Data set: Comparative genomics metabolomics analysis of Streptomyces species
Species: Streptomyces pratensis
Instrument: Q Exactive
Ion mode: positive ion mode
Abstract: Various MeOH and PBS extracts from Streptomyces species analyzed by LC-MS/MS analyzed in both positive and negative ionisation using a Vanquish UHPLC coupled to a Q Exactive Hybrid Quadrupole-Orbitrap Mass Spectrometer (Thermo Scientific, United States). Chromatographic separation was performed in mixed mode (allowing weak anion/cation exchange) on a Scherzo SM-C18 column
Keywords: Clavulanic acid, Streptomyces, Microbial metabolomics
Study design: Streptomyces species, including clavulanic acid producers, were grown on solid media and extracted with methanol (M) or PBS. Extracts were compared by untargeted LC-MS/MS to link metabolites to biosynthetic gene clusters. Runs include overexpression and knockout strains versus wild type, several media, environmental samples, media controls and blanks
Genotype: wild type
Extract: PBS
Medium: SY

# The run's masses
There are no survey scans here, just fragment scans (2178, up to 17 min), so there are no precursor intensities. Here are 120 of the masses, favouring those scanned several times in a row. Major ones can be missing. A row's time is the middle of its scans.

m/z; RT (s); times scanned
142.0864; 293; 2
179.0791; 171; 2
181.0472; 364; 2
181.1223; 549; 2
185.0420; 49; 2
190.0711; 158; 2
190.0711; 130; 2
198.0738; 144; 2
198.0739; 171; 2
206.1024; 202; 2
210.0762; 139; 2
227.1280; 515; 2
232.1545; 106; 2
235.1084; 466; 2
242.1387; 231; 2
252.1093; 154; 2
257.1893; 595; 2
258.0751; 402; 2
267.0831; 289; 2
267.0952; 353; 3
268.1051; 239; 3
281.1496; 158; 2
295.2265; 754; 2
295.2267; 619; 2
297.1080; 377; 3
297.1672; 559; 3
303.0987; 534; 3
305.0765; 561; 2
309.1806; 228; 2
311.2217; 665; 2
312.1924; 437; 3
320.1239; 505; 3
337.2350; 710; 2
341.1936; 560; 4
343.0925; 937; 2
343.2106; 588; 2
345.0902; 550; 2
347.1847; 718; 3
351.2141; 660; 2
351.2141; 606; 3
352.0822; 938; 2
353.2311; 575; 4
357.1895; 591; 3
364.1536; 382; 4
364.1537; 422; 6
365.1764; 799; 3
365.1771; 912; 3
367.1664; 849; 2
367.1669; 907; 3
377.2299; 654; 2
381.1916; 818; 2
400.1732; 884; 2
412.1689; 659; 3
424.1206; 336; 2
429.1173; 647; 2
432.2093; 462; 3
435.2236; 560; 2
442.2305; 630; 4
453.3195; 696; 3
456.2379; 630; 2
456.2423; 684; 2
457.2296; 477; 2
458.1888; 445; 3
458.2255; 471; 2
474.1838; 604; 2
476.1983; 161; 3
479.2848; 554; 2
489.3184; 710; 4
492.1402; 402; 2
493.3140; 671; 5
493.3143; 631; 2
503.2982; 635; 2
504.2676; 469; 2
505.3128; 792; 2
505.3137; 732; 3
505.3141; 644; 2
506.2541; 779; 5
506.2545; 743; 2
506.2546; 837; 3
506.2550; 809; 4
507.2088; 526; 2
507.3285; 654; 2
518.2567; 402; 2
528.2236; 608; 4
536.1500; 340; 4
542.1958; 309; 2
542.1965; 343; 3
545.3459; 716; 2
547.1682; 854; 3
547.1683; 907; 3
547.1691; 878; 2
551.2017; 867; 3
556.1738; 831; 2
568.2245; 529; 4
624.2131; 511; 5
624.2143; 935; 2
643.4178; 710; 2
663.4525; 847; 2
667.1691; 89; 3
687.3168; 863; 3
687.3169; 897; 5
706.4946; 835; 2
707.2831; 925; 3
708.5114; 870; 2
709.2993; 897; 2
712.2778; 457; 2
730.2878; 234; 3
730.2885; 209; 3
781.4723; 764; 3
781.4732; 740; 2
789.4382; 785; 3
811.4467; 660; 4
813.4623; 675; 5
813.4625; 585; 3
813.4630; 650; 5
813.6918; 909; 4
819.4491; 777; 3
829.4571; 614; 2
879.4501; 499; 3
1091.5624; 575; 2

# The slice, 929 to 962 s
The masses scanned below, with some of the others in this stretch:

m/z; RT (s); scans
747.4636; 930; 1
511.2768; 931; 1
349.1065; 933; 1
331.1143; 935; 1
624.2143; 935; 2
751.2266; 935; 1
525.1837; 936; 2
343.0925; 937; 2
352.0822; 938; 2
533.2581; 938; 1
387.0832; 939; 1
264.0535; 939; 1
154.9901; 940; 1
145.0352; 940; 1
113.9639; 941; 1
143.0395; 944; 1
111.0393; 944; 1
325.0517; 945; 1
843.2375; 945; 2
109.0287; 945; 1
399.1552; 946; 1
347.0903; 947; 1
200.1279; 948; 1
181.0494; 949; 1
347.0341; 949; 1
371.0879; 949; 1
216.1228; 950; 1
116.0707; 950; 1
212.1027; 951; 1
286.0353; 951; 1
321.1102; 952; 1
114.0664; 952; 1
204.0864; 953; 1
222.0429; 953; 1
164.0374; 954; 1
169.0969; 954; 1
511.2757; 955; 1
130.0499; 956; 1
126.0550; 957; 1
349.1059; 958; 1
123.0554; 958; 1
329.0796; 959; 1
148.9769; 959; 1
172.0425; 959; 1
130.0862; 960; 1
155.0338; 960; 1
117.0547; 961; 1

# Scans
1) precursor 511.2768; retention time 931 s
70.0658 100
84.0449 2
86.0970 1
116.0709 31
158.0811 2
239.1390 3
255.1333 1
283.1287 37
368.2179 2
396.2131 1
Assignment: Likely formula C24H38N4O8 ([M+H]+, ion C24H39N4O8+). A better scan would help confirm this.
Fragment ions: 70.0658 C4H8N+; 116.0709 C5H10NO2+; 283.1287 C13H19N2O5+

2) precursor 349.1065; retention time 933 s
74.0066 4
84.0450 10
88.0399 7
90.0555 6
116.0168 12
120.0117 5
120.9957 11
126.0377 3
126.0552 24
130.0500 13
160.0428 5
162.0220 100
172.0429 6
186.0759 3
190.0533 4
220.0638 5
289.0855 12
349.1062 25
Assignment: Candidate ion formulas, none certain: C13H21N2O7S+ 0.69. If right, neutral C13H20N2O7S, [M+H]+. Assuming C13H21N2O7S+: fragment formulas: 289.0855 C11H17N2O5S+, 220.0638 C8H14NO4S+, 172.0429 C7H10NO2S+, 162.0220 C5H8NO3S+, 160.0428 C6H10NO2S+, 130.0500 C5H8NO3+, 126.0552 C6H8NO2+, 120.9957 C3H5O3S+, 120.0117 C3H6NO2S+, 116.0168 C4H6NOS+, 90.0555 C3H8NO2+, 88.0399 C3H6NO2+, 84.0450 C4H6NO+, 74.0066 C2H4NS+. Mass differences fit C2H4O2 to 289.0855.

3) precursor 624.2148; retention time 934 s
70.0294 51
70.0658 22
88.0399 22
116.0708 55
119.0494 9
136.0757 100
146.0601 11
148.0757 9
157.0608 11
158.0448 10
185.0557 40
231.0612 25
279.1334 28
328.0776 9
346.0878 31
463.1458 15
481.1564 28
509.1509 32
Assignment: Likely formula C26H33N5O13 ([M+H]+, ion C26H34N5O13+).
Fragment ions: 70.0294 C3H4NO+; 70.0658 C4H8N+; 88.0399 C3H6NO2+; 116.0708 C5H10NO2+; 119.0494 C8H7O+; 136.0757 C8H10NO+; 146.0601 C9H8NO+; 148.0757 C9H10NO+; 157.0608 C6H9N2O3+; 158.0448 C6H8NO4+; 185.0557 C7H9N2O4+; 231.0612 C8H11N2O6+; 279.1334 C12H17N5O3+•; 328.0776 C12H14N3O8+; 346.0878 C12H16N3O9+; 481.1564 C20H25N4O10+; 509.1509 C21H25N4O11+

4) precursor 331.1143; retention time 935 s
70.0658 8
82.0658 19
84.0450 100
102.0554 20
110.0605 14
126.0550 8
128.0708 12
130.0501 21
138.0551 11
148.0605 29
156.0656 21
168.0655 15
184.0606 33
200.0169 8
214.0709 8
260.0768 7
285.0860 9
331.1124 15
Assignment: Best ion formula, uncertain: C13H19N2O8+. Likely class: Carboxylic acids and derivatives.
Fragment ions: 70.0658 C4H8N+; 82.0658 C5H8N+; 84.0450 C4H6NO+; 102.0554 C4H8NO2+; 110.0605 C6H8NO+; 126.0550 C6H8NO2+; 128.0708 C6H10NO2+; 130.0501 C5H8NO3+; 138.0551 C7H8NO2+; 148.0605 C5H10NO4+; 156.0656 C7H10NO3+; 168.0655 C8H10NO3+; 184.0606 C8H10NO4+; 214.0709 C9H12NO5+; 260.0768 C10H14NO7+; 331.1124 C13H19N2O8+ (precursor)

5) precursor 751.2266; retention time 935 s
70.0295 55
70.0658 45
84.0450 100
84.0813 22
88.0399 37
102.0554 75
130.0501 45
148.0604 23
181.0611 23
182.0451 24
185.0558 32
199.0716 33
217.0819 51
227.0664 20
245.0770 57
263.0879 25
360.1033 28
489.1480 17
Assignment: Likely formula C27H38N6O19 ([M+H]+, ion C27H39N6O19+).
Fragment ions: 70.0295 C3H4NO+; 70.0658 C4H8N+; 84.0450 C4H6NO+; 84.0813 C5H10N+; 88.0399 C3H6NO2+; 102.0554 C4H8NO2+; 130.0501 C5H8NO3+; 148.0604 C5H10NO4+; 181.0611 C8H9N2O3+; 182.0451 C8H8NO4+; 185.0558 C7H9N2O4+; 199.0716 C8H11N2O4+; 217.0819 C8H13N2O5+; 227.0664 C9H11N2O5+; 245.0770 C9H13N2O6+; 263.0879 C9H15N2O7+; 489.1480 C18H25N4O12+

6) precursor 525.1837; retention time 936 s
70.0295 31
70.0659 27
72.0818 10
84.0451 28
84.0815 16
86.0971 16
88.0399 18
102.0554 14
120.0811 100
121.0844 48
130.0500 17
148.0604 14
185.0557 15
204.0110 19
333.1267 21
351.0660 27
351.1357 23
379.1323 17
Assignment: Low-mass fragments fit 130.0500 C5H8NO3+, 120.0811 C8H10N+, 102.0554 C4H8NO2+, 88.0399 C3H6NO2+, 86.0971 C5H12N+, 84.0815 C5H10N+, 84.0451 C4H6NO+. Commonly read as 120.0811 (phenylalanine immonium), 86.0971 (leucine or isoleucine immonium), 84.0815 (lysine or pipecolate immonium), though other structures fit.

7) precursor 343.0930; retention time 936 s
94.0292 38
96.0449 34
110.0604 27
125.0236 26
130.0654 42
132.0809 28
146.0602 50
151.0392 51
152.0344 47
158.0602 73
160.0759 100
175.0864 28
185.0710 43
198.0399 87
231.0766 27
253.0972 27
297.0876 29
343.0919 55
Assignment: Likely formula C17H14N2O6 ([M+H]+, ion C17H15N2O6+).
Fragment ions: 94.0292 C5H4NO+; 96.0449 C5H6NO+; 110.0604 C6H8NO+; 125.0236 C6H5O3+; 130.0654 C9H8N+; 132.0809 C9H10N+; 146.0602 C9H8NO+; 151.0392 C8H7O3+; 152.0344 C7H6NO3+; 158.0602 C10H8NO+; 160.0759 C10H10NO+; 175.0864 C10H11N2O+; 185.0710 C11H9N2O+; 198.0399 C8H8NO5+; 231.0766 C12H11N2O3+; 253.0972 C15H13N2O2+; 297.0876 C16H13N2O4+; 343.0919 C17H15N2O6+ (precursor)

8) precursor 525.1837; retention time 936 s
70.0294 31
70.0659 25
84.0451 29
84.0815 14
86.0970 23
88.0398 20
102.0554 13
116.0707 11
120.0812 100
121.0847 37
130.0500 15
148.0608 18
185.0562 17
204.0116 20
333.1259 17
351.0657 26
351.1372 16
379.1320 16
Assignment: Candidate ion formulas, none certain: C23H33N4O6S2+ 0.10. Low-mass fragments fit 148.0608 C5H10NO4+, 130.0500 C5H8NO3+, 120.0812 C8H10N+, 116.0707 C5H10NO2+, 102.0554 C4H8NO2+, 88.0398 C3H6NO2+, 86.0970 C5H12N+, 84.0815 C5H10N+, 84.0451 C4H6NO+, 70.0294 C3H4NO+. Commonly read as 120.0812 (phenylalanine immonium), 86.0970 (leucine or isoleucine immonium), 84.0451 (glutamate or glutamine fragment), though other structures fit.

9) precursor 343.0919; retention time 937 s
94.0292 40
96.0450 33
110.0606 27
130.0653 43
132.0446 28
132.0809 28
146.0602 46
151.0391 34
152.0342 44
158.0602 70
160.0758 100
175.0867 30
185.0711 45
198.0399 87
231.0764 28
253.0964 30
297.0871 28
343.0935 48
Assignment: Likely formula C17H14N2O6 ([M+H]+, ion C17H15N2O6+).
Fragment ions: 94.0292 C5H4NO+; 96.0450 C5H6NO+; 110.0606 C6H8NO+; 130.0653 C9H8N+; 132.0446 C8H6NO+; 132.0809 C9H10N+; 146.0602 C9H8NO+; 151.0391 C8H7O3+; 152.0342 C7H6NO3+; 158.0602 C10H8NO+; 160.0758 C10H10NO+; 175.0867 C10H11N2O+; 185.0711 C11H9N2O+; 198.0399 C8H8NO5+; 231.0764 C12H11N2O3+; 297.0871 C16H13N2O4+; 343.0935 C17H15N2O6+ (precursor)

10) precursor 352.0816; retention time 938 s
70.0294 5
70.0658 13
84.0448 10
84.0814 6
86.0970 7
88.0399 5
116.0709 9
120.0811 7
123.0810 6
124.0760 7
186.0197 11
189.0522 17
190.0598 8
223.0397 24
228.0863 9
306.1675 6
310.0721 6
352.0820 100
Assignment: Likely formula C14H19NO6S ([M+Na]+, ion C14H19NNaO6S+). Likely class: Carboxylic acids and derivatives.
Fragment ions: 70.0294 C3H4NO+; 70.0658 C4H8N+; 84.0448 C4H6NO+; 84.0814 C5H10N+; 86.0970 C5H12N+; 88.0399 C3H6NO2+; 116.0709 C5H10NO2+; 120.0811 C8H10N+; 123.0810 C8H11O+; 124.0760 C7H10NO+; 189.0522 C9H10NaO3+; 190.0598 C9H11NaO3+•; 223.0397 C9H12NaO3S+; 228.0863 C10H14NO5+; 310.0721 C12H17NNaO5S+; 352.0820 C14H19NNaO6S+ (precursor)

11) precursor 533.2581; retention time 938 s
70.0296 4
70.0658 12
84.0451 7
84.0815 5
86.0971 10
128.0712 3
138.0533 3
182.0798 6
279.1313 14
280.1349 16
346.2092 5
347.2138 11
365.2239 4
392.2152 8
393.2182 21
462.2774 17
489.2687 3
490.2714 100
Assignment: Best ion formula, uncertain: C24H38N4NaO8+. This ion alone may not settle the call. Some main peaks are unassigned, so the spectrum may be mixed.

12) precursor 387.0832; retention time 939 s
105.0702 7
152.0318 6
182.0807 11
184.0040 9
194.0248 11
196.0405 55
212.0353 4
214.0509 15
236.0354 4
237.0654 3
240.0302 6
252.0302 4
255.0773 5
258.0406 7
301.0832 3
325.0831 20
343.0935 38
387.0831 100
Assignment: Mass differences fit CO2 to 343.0935, C5H7NO3 to 258.0406, C8H13NO5 to 184.0040. Low-mass fragments fit 105.0702 C8H9+.

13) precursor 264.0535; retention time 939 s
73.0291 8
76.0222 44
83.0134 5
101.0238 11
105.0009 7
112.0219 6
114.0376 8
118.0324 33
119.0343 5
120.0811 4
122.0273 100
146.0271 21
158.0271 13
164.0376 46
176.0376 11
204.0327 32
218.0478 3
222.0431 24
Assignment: Likely formula C9H13NO6S ([M+H]+, ion C9H14NO6S+). Likely class: Carboxylic acids and derivatives.
Fragment ions: 73.0291 C3H5O2+; 76.0222 C2H6NS+; 83.0134 C4H3O2+; 101.0238 C4H5O3+; 105.0009 C3H5O2S+; 112.0219 C5H6NS+; 114.0376 C5H8NS+; 118.0324 C4H8NOS+; 120.0811 C8H10N+; 122.0273 C3H8NO2S+; 146.0271 C5H8NO2S+; 158.0271 C6H8NO2S+; 164.0376 C5H10NO3S+; 176.0376 C6H10NO3S+; 204.0327 C7H10NO4S+; 222.0431 C7H12NO5S+

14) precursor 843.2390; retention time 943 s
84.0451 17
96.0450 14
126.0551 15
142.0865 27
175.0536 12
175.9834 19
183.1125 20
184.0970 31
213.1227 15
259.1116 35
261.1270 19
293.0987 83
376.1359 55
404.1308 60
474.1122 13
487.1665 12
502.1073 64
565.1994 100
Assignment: Low-mass fragments fit 142.0865 C7H12NO2+, 126.0551 C6H8NO2+, 96.0450 C5H6NO+, 84.0451 C4H6NO+. Commonly read as 84.0451 (glutamate or glutamine fragment), though other structures fit.

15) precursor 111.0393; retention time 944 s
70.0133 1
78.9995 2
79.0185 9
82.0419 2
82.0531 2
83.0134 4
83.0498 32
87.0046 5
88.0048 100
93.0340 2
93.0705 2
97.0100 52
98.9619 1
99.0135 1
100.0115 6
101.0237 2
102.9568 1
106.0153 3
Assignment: No annotation.

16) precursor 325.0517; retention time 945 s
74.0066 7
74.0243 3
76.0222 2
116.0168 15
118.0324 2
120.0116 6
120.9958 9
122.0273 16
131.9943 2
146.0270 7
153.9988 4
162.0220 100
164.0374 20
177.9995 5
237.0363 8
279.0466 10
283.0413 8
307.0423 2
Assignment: C10H16N2O6S2, seen as [M+H]+. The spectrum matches N,N'-Diacetyl-L-cystine, C(C)(=O)NC(CSSCC(NC(C)=O)C(=O)O)C(=O)O (MSI level 2).
Fragment ions: 74.0066 C2H4NS+; 74.0243 C2H4NO2+; 76.0222 C2H6NS+; 116.0168 C4H6NOS+; 120.0116 C3H6NO2S+; 120.9958 C3H5O3S+; 122.0273 C3H8NO2S+; 131.9943 C4H6NS2+; 146.0270 C5H8NO2S+; 153.9988 C3H8NO2S2+; 162.0220 C5H8NO3S+ from *SCC(NC(C)=O)C(=O)O; 164.0374 C5H10NO3S+ from *SCC(NC(C)=O)C(=O)O; 177.9995 C5H8NO2S2+; 237.0363 C7H13N2O3S2+; 279.0466 C9H15N2O4S2+; 283.0413 C8H15N2O5S2+

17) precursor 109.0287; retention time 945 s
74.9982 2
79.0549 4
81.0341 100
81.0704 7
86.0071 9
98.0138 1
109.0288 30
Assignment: Ion formula C6H5O2+; adduct and structure open.
Fragment ions: 81.0341 C5H5O+; 109.0288 C6H5O2+ (precursor)
Ranked candidates: 1,4-benzoquinone, O=C1C=CC(=O)C=C1 as [M+H]+ 0.23; 1,2-Benzoquinone, O=C1C=CC=CC1=O as [M+H]+ 0.15; 5-Hydroxymethyl-2-furancarboxaldehyde, O=Cc1ccc(CO)o1 as [M+H-H2O]+ 0.14; Pyrogallol, Oc1cccc(O)c1O as [M+H-H2O]+ 0.04; Hydroxyquinol, Oc1ccc(O)c(O)c1 as [M+H-H2O]+ 0.03; none of these 0.41

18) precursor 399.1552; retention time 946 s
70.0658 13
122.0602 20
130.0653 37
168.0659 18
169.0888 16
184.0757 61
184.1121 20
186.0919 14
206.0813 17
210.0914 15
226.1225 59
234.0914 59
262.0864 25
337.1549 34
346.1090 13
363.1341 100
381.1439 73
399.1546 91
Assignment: Formula only (level 4): C21H22N2O6, [M+H]+.
Fragment ions: 70.0658 C4H8N+; 122.0602 C7H8NO+; 130.0653 C9H8N+; 168.0659 C8H10NO3+; 169.0888 C12H11N+•; 184.0757 C12H10NO+; 184.1121 C13H14N+; 186.0919 C12H12NO+; 206.0813 C11H12NO3+; 210.0914 C14H12NO+; 226.1225 C15H16NO+; 234.0914 C16H12NO+; 262.0864 C17H12NO2+; 337.1549 C20H21N2O3+; 346.1090 C21H16NO4+; 363.1341 C21H19N2O4+; 381.1439 C21H21N2O5+; 399.1546 C21H23N2O6+ (precursor)

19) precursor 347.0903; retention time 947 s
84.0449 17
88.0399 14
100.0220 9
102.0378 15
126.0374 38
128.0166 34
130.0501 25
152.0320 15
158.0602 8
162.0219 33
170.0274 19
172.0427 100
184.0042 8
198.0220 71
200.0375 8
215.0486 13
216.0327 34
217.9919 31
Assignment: Best ion formula, uncertain: C13H19N2O7S+.
Fragment ions: 84.0449 C4H6NO+; 88.0399 C3H6NO2+; 100.0220 C4H6NS+; 102.0378 C4H8NS+; 126.0374 C6H8NS+; 128.0166 C5H6NOS+; 130.0501 C5H8NO3+; 158.0602 C10H8NO+; 162.0219 C5H8NO3S+; 170.0274 C7H8NO2S+; 172.0427 C7H10NO2S+; 198.0220 C8H8NO3S+; 200.0375 C8H10NO3S+; 215.0486 C8H11N2O3S+; 216.0327 C8H10NO4S+

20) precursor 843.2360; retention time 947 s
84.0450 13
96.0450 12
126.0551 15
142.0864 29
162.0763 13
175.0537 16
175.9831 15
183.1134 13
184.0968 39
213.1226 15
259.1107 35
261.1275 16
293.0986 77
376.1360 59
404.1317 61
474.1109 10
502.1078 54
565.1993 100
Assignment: Low-mass fragments fit 162.0763 C6H12NO4+, 142.0864 C7H12NO2+, 126.0551 C6H8NO2+, 96.0450 C5H6NO+, 84.0450 C4H6NO+.

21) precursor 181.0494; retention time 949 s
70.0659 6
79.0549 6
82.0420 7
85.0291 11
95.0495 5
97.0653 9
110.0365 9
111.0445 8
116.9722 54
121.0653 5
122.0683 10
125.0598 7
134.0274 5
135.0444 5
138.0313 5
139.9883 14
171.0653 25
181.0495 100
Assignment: Low-mass fragments fit 125.0598 C7H9O2+, 121.0653 C8H9O+, 111.0445 C6H7O2+, 97.0653 C6H9O+, 95.0495 C6H7O+, 85.0291 C4H5O2+, 79.0549 C6H7+.

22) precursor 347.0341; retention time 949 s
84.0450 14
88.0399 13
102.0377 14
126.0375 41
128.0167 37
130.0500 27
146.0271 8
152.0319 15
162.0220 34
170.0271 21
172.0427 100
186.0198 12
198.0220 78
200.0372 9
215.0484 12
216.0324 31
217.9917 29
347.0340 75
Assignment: Appears at about the same time as scan 16, and the two masses fit one molecule, C10H16N2O6S2, as [M+H]+ there and [M+Na]+ here. [M+Na]+ of C10H16N2O6S2, probably N,N'-Diacetyl-L-cystine, CC(=O)NC(CSSCC(NC(C)=O)C(=O)O)C(=O)O. Likely class: Carboxylic acids and derivatives. This ion alone may not settle the call.
Fragment ions: 84.0450 C4H6NO+; 88.0399 C3H6NO2+; 102.0377 C4H8NS+; 126.0375 C6H8NS+; 128.0167 C5H6NOS+; 130.0500 C5H8NO3+ from *CC(NC(C)=O)C(=O)O; 146.0271 C5H8NO2S+; 152.0319 C5H7NNaO3+; 162.0220 C5H8NO3S+ from *SCC(NC(C)=O)C(=O)O; 170.0271 C7H8NO2S+; 172.0427 C7H10NO2S+; 198.0220 C8H8NO3S+; 200.0372 C8H10NO3S+; 215.0484 C8H11N2O3S+; 216.0324 C8H10NO4S+; 217.9917 C5H9NNaO3S2+; 347.0340 C10H16N2NaO6S2+ (precursor)

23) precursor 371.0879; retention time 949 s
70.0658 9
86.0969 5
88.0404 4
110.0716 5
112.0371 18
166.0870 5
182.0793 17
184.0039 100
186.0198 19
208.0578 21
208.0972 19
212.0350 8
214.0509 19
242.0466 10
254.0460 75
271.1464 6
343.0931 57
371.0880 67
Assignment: Mass differences fit CO to 343.0931. Low-mass fragments fit 166.0870 C9H12NO2+, 110.0716 C5H8N3+, 86.0969 C5H12N+, 70.0658 C4H8N+.

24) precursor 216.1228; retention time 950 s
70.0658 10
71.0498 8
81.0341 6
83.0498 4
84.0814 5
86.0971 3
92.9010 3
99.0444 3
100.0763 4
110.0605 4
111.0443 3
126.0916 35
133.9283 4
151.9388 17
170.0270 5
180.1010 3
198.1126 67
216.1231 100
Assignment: Ion formula C10H18NO4+; adduct and structure open.
Fragment ions: 70.0658 C4H8N+; 71.0498 C4H7O+; 81.0341 C5H5O+; 83.0498 C5H7O+; 84.0814 C5H10N+; 86.0971 C5H12N+; 99.0444 C5H7O2+; 100.0763 C5H10NO+; 110.0605 C6H8NO+; 111.0443 C6H7O2+; 126.0916 C7H12NO+; 198.1126 C10H16NO3+; 216.1231 C10H18NO4+ (precursor)

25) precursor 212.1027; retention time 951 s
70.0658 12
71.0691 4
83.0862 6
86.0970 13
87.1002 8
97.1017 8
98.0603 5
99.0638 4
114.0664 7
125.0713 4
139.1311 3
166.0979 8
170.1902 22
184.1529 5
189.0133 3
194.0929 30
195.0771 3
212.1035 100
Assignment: Best ion formula, uncertain: C9H14N3O3+.
Fragment ions: 70.0658 C4H8N+; 83.0862 C6H11+; 86.0970 C5H12N+; 97.1017 C7H13+; 98.0603 C5H8NO+; 114.0664 C4H8N3O+; 125.0713 C6H9N2O+; 166.0979 C8H12N3O+; 194.0929 C9H12N3O2+; 195.0771 C9H11N2O3+; 212.1035 C9H14N3O3+ (precursor)

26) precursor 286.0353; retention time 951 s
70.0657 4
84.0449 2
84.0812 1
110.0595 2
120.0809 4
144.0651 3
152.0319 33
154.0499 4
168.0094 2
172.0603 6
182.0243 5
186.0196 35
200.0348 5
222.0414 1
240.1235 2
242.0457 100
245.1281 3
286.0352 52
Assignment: Best ion formula, uncertain: C9H13NNaO6S+. This ion alone may not settle the call.
Fragment ions: 70.0657 C4H8N+; 152.0319 C5H7NNaO3+; 154.0499 C7H8NO3+; 172.0603 C7H10NO4+; 182.0243 C6H9NNaO2S+; 186.0196 C5H9NNaO3S+; 200.0348 C6H11NNaO3S+; 242.0457 C8H13NNaO4S+; 286.0352 C9H13NNaO6S+ (precursor)

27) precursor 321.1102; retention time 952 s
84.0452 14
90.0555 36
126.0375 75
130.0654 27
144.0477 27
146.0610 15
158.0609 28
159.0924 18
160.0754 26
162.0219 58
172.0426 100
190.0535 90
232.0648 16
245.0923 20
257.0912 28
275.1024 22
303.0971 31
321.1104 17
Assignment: Likely formula C12H20N2O6S ([M+H]+, ion C12H21N2O6S+).
Fragment ions: 84.0452 C4H6NO+; 90.0555 C3H8NO2+; 126.0375 C6H8NS+; 130.0654 C9H8N+; 144.0477 C6H10NOS+; 146.0610 C9H8NO+; 158.0609 C10H8NO+; 159.0924 C10H11N2+; 160.0754 C10H10NO+; 162.0219 C5H8NO3S+; 172.0426 C7H10NO2S+; 190.0535 C7H12NO3S+; 232.0648 C9H14NO4S+; 321.1104 C12H21N2O6S+ (precursor)

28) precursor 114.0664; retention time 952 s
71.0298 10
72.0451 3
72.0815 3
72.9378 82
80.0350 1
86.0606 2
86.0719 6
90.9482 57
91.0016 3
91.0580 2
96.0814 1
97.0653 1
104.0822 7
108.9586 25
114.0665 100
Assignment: Best ion formula, uncertain: C4H8N3O+. Possibly formed in the source. Some main peaks are unassigned, so the spectrum may be mixed.

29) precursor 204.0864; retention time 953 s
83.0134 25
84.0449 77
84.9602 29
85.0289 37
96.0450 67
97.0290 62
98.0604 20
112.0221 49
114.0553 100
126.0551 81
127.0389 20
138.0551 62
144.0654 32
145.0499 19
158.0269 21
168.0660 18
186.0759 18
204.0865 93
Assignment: Ion formula C8H14NO5+; adduct and structure open.
Fragment ions: 83.0134 C4H3O2+; 84.0449 C4H6NO+; 85.0289 C4H5O2+; 96.0450 C5H6NO+; 97.0290 C5H5O2+; 98.0604 C5H8NO+; 114.0553 C5H8NO2+; 126.0551 C6H8NO2+; 127.0389 C6H7O3+; 138.0551 C7H8NO2+; 144.0654 C6H10NO3+; 145.0499 C6H9O4+; 168.0660 C8H10NO3+; 186.0759 C8H12NO4+; 204.0865 C8H14NO5+ (precursor)

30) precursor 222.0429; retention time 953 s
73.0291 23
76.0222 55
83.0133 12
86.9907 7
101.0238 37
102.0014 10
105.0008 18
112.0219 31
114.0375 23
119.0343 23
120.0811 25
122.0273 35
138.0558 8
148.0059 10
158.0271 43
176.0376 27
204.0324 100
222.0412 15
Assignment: Likely formula C7H11NO5S ([M+H]+, ion C7H12NO5S+). Likely class: Carboxylic acids and derivatives.
Fragment ions: 73.0291 C3H5O2+; 76.0222 C2H6NS+; 83.0133 C4H3O2+; 86.9907 C3H3OS+; 101.0238 C4H5O3+; 102.0014 C3H4NOS+; 105.0008 C3H5O2S+; 112.0219 C5H6NS+; 114.0375 C5H8NS+; 119.0343 C4H7O4+; 122.0273 C3H8NO2S+; 138.0558 C7H8NO2+; 148.0059 C4H6NO3S+; 158.0271 C6H8NO2S+; 176.0376 C6H10NO3S+; 204.0324 C7H10NO4S+; 222.0412 C7H12NO5S+ (precursor)
Ranked candidates for C7H11NO5S [M+H]+: CC(C(=O)O)C(=O)NC(CS)C(=O)O (in silico) 0.09; CC(C(=O)O)C(=O)SCC(N)C(=O)O (in silico) 0.04; O=C(O)CCC(=O)NC(CS)C(=O)O (in silico) 0.04; none of these 0.83

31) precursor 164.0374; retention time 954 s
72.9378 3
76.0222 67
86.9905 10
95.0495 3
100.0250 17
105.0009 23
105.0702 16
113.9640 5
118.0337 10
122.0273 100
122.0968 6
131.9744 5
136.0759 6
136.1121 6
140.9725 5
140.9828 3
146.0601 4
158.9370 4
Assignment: Tentatively N-acetyl-l-cysteine, CC(=O)NC(CS)C(=O)O (C5H9NO3S, [M+H]+). The call may need more than this one scan.
Fragment ions: 76.0222 C2H6NS+; 86.9905 C3H3OS+; 105.0009 C3H5O2S+; 122.0273 C3H8NO2S+
Ranked candidates for C5H9NO3S [M+H]+: N-acetyl-l-cysteine, CC(=O)NC(CS)C(=O)O 0.60; none of these 0.40

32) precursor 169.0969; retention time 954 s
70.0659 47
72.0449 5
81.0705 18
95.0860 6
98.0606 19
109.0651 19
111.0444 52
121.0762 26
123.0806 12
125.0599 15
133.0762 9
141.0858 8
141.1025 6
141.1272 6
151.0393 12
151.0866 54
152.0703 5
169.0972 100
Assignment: Tentatively Cyclo(-Ala-Pro), CC1N=C(O)C2CCCN2C1=O (C8H12N2O2, [M+H]+).
Fragment ions: 70.0659 C4H8N+; 72.0449 C3H6NO+; 81.0705 C6H9+; 95.0860 C7H11+; 98.0606 C5H8NO+; 109.0651 C7H9O+; 111.0444 C6H7O2+; 121.0762 C7H9N2+; 125.0599 C7H9O2+; 133.0762 C8H9N2+; 141.1025 C7H13N2O+; 151.0866 C8H11N2O+; 152.0703 C8H10NO2+; 169.0972 C8H13N2O2+ (precursor)
Ranked candidates for C8H12N2O2 [M+H]+: Cyclo(-Ala-Pro), CC1N=C(O)C2CCCN2C1=O 0.60; none of these 0.40

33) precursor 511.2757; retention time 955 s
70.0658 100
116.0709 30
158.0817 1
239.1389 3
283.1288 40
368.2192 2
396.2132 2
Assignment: Likely formula C24H38N4O8 ([M+H]+, ion C24H39N4O8+). A better scan would help confirm this.
Fragment ions: 70.0658 C4H8N+; 116.0709 C5H10NO2+; 283.1288 C13H19N2O5+

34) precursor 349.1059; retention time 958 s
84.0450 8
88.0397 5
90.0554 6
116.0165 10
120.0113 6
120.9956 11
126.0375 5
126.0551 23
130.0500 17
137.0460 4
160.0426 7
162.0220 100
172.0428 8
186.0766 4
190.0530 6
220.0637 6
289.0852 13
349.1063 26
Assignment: Candidate ion formulas, none certain: C13H21N2O7S+ 0.30. Mass differences fit C2H4O2 to 289.0852. Low-mass fragments fit 130.0500 C5H8NO3+, 126.0551 C6H8NO2+, 90.0554 C3H8NO2+, 84.0450 C4H6NO+.

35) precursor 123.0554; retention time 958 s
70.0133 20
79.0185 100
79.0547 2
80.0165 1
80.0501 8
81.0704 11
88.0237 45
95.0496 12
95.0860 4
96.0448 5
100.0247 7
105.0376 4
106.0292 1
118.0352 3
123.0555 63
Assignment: Tentatively Nicotinamide, NC(=O)c1cccnc1 (C6H6N2O, [M+H]+). Likely class: Pyridines and derivatives.
Fragment ions: 79.0185 C5H3O+; 80.0501 C5H6N+; 96.0448 C5H6NO+; 123.0555 C6H7N2O+ (precursor)
Ranked candidates for C6H6N2O [M+H]+: Nicotinamide, NC(=O)c1cccnc1 0.51; none of these 0.49

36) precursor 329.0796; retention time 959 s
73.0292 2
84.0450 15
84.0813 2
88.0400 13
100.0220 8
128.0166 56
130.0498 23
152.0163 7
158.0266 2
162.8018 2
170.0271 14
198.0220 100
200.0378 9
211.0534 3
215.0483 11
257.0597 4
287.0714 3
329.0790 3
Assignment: Candidate ion formulas, none certain: C13H17N2O6S+ 0.42. Low-mass fragments fit 130.0498 C5H8NO3+, 88.0400 C3H6NO2+, 84.0450 C4H6NO+.

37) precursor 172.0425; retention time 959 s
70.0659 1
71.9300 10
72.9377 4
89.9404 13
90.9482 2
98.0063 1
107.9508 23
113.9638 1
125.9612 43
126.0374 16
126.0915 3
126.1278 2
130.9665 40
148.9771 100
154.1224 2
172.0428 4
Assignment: Best ion formula, uncertain: C7H10NO2S+. The call may need more than this one scan. Some main peaks are unassigned, so the spectrum may be mixed.

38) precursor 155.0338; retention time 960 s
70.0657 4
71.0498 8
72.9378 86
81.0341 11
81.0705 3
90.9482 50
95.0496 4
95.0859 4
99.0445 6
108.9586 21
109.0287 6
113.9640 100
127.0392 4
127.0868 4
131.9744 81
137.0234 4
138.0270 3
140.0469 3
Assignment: Ion formula C7H7O4+; adduct and structure open. This ion alone may not settle the call. Some main peaks are unassigned, so the spectrum may be mixed.

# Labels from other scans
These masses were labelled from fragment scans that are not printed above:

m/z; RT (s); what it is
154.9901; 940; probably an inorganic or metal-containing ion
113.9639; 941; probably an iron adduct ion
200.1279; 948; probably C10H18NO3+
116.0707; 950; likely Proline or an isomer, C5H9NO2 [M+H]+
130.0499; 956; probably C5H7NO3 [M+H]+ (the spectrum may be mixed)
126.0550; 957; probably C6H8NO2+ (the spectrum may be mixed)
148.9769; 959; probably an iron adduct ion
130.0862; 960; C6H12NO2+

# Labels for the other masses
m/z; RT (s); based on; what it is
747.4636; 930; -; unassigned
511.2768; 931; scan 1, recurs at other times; probably C24H38N4O8 [M+H]+ (perhaps background, or a peak's tail)
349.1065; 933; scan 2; unassigned
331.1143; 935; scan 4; tentatively C13H19N2O8+
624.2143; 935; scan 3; probably C26H33N5O13 [M+H]+
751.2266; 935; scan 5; probably C27H38N6O19 [M+H]+
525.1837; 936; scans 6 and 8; unassigned
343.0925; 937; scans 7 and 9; probably C17H14N2O6 [M+H]+
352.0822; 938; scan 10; probably C14H19NO6S [M+Na]+
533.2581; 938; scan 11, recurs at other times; tentatively C24H38N4NaO8+ (the spectrum may be mixed) (perhaps background, or a peak's tail)
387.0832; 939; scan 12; unassigned
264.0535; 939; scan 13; probably C9H13NO6S [M+H]+
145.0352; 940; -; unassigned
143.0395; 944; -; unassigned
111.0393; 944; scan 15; unassigned
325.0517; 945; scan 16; putatively N,N'-Diacetyl-L-cystine, C10H16N2O6S2 [M+H]+
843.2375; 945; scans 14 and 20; unassigned
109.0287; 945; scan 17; C6H5O2+
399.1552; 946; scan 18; probably C21H22N2O6 [M+H]+
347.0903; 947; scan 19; tentatively C13H19N2O7S+
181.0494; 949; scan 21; unassigned
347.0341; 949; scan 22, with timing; probably [M+Na]+ of the molecule that gives 325.0517 (putatively N,N'-Diacetyl-L-cystine)
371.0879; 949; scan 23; unassigned
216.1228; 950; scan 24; C10H18NO4+
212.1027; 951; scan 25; tentatively C9H14N3O3+
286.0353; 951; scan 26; tentatively C9H13NNaO6S+
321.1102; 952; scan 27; probably C12H20N2O6S [M+H]+
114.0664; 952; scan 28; tentatively C4H8N3O+ (the spectrum may be mixed)
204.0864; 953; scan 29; C8H14NO5+
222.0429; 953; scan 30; probably C7H11NO5S [M+H]+
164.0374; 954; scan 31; tentatively N-acetyl-l-cysteine, C5H9NO3S [M+H]+
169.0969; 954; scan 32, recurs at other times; tentatively Cyclo(-Ala-Pro), C8H12N2O2 [M+H]+ (perhaps background, or a peak's tail)
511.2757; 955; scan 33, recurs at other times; probably C24H38N4O8 [M+H]+ (perhaps background, or a peak's tail)
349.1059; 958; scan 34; unassigned
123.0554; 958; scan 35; tentatively Nicotinamide, C6H6N2O [M+H]+
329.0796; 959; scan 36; unassigned
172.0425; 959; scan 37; tentatively C7H10NO2S+ (the spectrum may be mixed)
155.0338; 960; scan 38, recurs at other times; probably C7H7O4+ (the spectrum may be mixed) (perhaps background, or a peak's tail)
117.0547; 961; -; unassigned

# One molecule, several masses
- At 945 s, 2 masses probably come from one molecule, putatively N,N'-Diacetyl-L-cystine (C10H16N2O6S2): 325.0517 [M+H]+ and 347.0341 [M+Na]+.